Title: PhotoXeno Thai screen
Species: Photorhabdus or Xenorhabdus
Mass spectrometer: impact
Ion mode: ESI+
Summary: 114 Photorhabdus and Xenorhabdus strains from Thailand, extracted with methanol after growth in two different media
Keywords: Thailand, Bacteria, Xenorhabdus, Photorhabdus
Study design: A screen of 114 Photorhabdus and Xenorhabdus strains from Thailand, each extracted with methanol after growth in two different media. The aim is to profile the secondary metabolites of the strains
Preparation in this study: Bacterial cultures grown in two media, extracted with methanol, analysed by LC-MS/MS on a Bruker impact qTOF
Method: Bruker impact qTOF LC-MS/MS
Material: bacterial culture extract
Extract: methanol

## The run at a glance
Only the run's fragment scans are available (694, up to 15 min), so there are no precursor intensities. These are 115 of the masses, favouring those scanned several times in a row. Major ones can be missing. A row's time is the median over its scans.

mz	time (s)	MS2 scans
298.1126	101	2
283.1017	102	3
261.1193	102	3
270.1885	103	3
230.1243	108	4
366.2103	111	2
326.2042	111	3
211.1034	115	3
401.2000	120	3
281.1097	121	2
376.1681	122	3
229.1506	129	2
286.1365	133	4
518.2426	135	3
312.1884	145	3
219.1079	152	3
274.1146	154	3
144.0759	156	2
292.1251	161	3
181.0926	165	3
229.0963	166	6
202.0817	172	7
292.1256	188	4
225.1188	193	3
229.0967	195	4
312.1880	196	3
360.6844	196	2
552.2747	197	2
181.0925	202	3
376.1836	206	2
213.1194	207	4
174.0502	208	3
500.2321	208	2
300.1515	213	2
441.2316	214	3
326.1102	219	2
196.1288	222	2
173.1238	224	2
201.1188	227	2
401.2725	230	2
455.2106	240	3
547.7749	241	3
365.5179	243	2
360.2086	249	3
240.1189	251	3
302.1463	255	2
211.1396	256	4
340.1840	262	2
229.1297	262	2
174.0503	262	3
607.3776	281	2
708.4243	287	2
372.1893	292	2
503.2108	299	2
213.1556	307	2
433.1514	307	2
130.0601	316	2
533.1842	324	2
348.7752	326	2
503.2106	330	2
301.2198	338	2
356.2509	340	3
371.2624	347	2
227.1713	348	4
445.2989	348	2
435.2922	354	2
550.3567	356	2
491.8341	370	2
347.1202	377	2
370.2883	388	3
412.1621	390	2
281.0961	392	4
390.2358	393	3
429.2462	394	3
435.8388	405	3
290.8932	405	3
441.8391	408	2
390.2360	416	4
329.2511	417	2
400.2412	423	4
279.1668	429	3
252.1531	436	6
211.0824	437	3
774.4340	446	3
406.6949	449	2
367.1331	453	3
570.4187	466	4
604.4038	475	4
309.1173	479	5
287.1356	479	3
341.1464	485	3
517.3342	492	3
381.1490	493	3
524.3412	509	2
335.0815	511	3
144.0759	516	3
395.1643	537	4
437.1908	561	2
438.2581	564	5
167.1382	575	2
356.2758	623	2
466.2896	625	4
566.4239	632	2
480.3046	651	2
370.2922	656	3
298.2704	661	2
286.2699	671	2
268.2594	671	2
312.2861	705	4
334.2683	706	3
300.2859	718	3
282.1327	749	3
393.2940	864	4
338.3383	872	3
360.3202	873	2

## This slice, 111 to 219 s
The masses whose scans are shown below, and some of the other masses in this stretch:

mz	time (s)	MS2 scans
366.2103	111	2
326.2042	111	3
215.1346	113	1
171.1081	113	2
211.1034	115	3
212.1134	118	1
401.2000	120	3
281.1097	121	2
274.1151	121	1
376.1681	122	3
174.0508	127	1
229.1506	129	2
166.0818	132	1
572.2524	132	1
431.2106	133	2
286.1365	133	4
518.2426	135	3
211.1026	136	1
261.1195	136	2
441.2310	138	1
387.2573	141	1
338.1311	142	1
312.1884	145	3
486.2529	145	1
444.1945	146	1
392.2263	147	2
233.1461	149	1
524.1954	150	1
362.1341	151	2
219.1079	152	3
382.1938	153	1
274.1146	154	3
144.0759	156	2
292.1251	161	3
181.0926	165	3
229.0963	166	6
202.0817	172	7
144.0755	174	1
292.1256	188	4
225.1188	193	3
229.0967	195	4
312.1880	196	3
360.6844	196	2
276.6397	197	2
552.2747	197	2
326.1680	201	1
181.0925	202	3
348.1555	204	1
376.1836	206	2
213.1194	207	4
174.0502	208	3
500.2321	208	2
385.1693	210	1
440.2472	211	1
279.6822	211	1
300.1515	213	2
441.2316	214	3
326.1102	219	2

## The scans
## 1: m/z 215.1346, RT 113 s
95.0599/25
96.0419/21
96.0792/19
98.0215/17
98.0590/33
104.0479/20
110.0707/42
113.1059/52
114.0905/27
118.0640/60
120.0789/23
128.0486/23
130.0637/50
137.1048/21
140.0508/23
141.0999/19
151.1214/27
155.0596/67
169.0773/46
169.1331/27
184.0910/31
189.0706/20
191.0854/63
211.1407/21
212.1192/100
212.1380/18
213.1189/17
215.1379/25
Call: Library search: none. No confident formula. Losses from the precursor: CH5N to 184.0910.

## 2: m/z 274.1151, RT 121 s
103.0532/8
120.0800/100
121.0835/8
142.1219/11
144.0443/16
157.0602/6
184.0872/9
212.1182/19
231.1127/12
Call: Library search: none. Candidate ion formulas, none certain: C14H16N3O3+ 0.19.

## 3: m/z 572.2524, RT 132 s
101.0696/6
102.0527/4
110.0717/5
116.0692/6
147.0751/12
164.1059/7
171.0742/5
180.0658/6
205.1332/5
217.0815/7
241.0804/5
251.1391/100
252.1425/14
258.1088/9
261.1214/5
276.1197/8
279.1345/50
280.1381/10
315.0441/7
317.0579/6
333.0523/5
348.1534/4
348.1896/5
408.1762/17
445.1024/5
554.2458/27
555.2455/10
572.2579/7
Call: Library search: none. Candidate ion formulas, none certain: C24H38N5O11+ 0.24; C36H34N3O4+ 0.10. Losses from the precursor: H2O to 554.2458. Fragments with one fitting formula: 116.0692 C5H10NO2+, 101.0696 C4H9N2O+.

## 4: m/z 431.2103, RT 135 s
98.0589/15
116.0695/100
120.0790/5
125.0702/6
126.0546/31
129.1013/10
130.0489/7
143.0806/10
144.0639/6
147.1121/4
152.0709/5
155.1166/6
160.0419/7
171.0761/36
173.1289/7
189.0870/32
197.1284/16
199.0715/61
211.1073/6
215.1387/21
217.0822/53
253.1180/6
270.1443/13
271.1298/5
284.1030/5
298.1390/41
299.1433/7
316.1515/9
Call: Likely formula C18H30N4O8 ([M+H]+, ion C18H31N4O8+).

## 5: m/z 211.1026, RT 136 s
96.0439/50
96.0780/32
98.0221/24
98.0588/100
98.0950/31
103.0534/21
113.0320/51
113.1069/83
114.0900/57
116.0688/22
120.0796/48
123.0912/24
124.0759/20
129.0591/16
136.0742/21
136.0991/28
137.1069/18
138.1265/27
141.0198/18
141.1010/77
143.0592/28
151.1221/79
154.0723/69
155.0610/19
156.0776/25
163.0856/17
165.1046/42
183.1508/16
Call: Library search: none. No confident formula. Fragments with one fitting formula: 116.0688 C5H10NO2+, 113.1069 C6H13N2+, 98.0950 C6H12N+.

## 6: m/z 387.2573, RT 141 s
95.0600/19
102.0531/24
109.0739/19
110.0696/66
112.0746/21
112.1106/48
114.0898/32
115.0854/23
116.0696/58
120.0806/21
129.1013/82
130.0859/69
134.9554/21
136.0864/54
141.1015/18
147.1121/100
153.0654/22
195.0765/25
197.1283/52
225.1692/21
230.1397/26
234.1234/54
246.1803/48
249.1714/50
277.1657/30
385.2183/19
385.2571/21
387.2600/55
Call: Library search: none. No confident formula. Fragments with one fitting formula: 116.0696 C5H10NO2+, 115.0854 C5H11N2O+, 112.1106 C7H14N+, 102.0531 C4H8NO2+.

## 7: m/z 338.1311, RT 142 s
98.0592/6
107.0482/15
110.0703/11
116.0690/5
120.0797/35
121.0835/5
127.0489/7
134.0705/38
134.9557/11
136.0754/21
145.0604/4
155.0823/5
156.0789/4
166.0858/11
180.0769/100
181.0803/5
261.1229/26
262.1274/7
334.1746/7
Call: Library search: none. Candidate ion formulas, none certain: C15H20N3O6+ 0.21. Fragments with one fitting formula: 116.0690 C5H10NO2+.

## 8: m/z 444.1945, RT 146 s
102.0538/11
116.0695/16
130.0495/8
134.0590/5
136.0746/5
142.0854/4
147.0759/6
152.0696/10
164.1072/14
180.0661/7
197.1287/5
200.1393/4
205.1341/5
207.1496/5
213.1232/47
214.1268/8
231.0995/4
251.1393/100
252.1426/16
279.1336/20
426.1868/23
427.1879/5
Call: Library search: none. Candidate ion formulas, none certain: C19H30N3O9+ 0.46. Losses from the precursor: H2O to 426.1868. Fragments with one fitting formula: 116.0695 C5H10NO2+, 102.0538 C4H8NO2+.

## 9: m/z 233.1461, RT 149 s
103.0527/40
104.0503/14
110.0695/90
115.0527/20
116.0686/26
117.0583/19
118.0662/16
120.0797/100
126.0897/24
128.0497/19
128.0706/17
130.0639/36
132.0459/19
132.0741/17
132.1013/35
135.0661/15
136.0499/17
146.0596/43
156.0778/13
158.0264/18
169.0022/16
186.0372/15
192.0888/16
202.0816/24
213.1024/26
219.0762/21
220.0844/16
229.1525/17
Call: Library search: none. No confident formula. Fragments with one fitting formula: 116.0686 C5H10NO2+.

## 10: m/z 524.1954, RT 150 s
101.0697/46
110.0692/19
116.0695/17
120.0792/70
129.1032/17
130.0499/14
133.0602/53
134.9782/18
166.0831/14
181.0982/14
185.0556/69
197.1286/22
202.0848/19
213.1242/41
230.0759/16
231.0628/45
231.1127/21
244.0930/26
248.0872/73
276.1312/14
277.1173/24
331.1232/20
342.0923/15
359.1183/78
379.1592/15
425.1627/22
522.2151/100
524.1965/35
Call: Likely formula C22H29N5O10 ([M+H]+, ion C22H30N5O10+).
Possible structures for C22H29N5O10 [M+H]+ (probability):
NC(=O)CCC(NC(=O)C(CC(=O)O)NC(=O)C(N)CC(=O)O)C(=O)NC(Cc1ccccc1)C(=O)O (in silico) (0.16)
none of these (0.84)

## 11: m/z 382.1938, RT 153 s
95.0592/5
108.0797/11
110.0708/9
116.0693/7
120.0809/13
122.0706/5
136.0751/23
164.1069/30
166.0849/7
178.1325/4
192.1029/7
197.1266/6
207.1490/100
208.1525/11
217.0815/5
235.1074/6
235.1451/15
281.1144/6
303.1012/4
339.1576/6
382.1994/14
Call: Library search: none. Candidate ion formulas, none certain: C18H28N3O6+ 0.13. Fragments with one fitting formula: 116.0693 C5H10NO2+.

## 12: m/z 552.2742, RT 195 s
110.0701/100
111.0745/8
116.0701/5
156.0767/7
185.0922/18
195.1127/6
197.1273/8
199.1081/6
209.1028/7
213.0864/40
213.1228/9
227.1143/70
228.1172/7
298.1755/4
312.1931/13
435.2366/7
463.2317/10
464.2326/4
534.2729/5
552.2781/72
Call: Likely formula C24H37N7O8 ([M+H]+, ion C24H38N7O8+).

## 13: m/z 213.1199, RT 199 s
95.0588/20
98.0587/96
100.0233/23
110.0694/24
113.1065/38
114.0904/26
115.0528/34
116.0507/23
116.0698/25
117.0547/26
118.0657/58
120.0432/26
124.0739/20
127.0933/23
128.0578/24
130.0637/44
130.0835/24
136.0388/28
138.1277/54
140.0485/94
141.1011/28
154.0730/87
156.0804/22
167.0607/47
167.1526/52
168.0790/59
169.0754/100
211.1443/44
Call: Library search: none. No confident formula. Fragments with one fitting formula: 138.1277 C9H16N+, 116.0698 C5H10NO2+, 113.1065 C6H13N2+.

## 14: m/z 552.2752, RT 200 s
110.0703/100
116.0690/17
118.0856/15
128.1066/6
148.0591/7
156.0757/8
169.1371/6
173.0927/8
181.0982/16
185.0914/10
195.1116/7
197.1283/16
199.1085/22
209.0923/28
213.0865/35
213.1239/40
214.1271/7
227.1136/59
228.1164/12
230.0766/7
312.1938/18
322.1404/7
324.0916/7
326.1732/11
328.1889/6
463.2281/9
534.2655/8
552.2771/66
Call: Ion formula probably C24H38N7O8+. A better scan would help confirm this.

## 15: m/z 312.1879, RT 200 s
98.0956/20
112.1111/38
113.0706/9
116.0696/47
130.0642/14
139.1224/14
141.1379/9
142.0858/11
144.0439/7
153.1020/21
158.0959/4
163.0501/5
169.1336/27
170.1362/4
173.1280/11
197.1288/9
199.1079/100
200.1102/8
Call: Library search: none. No confident formula. Fragments with one fitting formula: 141.1379 C8H17N2+, 116.0696 C5H10NO2+, 112.1111 C7H14N+, 98.0956 C6H12N+.

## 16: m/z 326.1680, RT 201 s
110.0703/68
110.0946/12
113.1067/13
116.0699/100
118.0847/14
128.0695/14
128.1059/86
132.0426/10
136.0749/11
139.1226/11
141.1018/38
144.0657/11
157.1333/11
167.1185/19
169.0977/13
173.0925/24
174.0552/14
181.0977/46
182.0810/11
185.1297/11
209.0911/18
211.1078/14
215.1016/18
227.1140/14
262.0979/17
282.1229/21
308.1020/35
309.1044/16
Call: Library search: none. Candidate ion formulas, none certain: C15H24N3O5+ 0.12. Fragments with one fitting formula: 139.1226 C8H15N2+, 118.0847 C5H12NO2+, 116.0699 C5H10NO2+, 113.1067 C6H13N2+.

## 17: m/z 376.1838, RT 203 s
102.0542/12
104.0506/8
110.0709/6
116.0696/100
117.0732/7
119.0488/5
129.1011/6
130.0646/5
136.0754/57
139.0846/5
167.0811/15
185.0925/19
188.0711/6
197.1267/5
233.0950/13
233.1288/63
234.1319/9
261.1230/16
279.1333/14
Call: Tentatively Pro-Tyr-Pro, O=C(NC(Cc1ccc(O)cc1)C(=O)N1CCCC1C(=O)O)C1CCCN1 or a related isomer (C19H25N3O5, [M+H]+).

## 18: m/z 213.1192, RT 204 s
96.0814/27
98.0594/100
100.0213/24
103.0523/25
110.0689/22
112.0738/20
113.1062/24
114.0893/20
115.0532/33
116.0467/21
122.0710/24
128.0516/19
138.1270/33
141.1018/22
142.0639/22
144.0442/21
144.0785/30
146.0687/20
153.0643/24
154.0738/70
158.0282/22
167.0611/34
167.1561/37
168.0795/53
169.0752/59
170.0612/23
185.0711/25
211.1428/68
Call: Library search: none. No confident formula. Fragments with one fitting formula: 113.1062 C6H13N2+, 96.0814 C6H10N+.

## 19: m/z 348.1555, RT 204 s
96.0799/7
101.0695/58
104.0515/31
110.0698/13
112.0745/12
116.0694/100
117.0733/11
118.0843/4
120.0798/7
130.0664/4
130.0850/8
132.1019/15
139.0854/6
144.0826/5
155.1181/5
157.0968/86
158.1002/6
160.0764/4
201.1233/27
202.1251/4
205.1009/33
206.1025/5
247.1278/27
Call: Likely formula C14H25N3O5S ([M+H]+, ion C14H26N3O5S+).
Possible structures for C14H25N3O5S [M+H]+ (probability):
Thr-Met-Pro, CSCCC(NC(=O)C(N)C(C)O)C(=O)N1CCCC1C(=O)O (0.24)
none of these (0.76)

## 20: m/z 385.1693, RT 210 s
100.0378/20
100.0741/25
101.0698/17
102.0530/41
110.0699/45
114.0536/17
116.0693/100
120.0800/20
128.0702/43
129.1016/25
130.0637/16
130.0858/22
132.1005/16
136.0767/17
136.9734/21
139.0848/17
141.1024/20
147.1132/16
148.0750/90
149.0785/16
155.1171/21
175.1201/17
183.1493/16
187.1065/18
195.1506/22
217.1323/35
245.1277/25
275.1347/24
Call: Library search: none. No confident formula. Fragments with one fitting formula: 116.0693 C5H10NO2+, 102.0530 C4H8NO2+, 101.0698 C4H9N2O+.

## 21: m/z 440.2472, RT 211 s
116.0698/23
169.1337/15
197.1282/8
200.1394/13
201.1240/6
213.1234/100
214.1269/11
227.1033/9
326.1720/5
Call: Likely formula C20H33N5O6 ([M+H]+, ion C20H34N5O6+).
Possible structures for C20H33N5O6 [M+H]+ (probability):
CCC(C)C(NC(=O)C(N)CC(N)=O)C(=O)N1CCCC1C(=O)N1CCCC1C(=O)O (in silico) (0.13)
none of these (0.87)

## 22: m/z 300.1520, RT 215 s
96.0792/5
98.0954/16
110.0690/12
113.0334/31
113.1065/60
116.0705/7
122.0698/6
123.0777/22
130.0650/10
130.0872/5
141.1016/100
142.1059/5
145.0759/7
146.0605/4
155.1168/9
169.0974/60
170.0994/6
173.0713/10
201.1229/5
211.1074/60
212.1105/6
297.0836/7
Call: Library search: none. Candidate ion formulas, none certain: C13H22N3O5+ 0.11. Fragments with one fitting formula: 116.0705 C5H10NO2+, 113.1065 C6H13N2+, 98.0954 C6H12N+.

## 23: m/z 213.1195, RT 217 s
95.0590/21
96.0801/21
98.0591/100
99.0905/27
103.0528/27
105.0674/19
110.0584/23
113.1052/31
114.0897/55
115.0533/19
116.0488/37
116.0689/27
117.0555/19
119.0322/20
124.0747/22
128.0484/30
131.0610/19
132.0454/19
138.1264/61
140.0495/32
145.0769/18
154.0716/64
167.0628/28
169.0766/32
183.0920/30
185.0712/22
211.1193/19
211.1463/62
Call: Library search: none. No confident formula. Fragments with one fitting formula: 116.0689 C5H10NO2+, 113.1052 C6H13N2+, 99.0905 C5H11N2+.

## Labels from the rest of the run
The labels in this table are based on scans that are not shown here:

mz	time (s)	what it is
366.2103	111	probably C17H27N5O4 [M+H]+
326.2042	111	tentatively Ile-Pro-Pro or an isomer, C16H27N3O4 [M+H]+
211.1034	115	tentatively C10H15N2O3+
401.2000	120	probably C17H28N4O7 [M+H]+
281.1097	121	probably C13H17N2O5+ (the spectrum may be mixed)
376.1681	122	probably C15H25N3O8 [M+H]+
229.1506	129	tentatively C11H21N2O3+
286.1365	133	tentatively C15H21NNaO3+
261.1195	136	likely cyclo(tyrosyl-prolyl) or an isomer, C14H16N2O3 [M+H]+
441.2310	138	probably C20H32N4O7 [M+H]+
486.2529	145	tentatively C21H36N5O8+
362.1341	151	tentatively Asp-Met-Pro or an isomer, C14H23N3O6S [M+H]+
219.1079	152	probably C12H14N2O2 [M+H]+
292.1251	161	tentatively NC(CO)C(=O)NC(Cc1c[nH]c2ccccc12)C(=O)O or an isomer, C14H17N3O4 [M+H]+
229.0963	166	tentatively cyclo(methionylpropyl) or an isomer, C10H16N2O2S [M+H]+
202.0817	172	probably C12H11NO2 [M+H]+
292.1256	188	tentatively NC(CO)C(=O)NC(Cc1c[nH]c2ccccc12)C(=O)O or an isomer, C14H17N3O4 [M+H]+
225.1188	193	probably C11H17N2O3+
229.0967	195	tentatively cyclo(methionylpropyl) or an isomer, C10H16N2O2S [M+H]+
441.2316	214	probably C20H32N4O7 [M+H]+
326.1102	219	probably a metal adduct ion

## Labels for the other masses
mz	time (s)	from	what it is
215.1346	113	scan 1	unassigned
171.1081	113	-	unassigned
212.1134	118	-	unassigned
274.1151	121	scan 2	unassigned
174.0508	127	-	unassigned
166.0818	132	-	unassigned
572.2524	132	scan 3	unassigned
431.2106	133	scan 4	probably C18H30N4O8 [M+H]+
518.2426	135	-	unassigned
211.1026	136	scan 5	unassigned
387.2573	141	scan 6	unassigned
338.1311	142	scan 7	unassigned
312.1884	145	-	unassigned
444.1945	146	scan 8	unassigned
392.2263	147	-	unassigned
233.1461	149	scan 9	unassigned
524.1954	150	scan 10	probably C22H29N5O10 [M+H]+
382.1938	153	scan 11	unassigned
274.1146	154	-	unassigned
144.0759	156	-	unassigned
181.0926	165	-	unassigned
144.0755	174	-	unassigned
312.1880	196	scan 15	unassigned
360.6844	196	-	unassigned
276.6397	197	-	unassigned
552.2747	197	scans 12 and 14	probably C24H37N7O8 [M+H]+
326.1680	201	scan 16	unassigned
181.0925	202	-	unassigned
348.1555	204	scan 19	probably C14H25N3O5S [M+H]+
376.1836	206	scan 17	tentatively Pro-Tyr-Pro or an isomer, C19H25N3O5 [M+H]+
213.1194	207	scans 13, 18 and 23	unassigned
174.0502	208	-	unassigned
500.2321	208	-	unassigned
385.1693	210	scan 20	unassigned
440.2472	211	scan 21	probably C20H33N5O6 [M+H]+
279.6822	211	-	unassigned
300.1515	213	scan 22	unassigned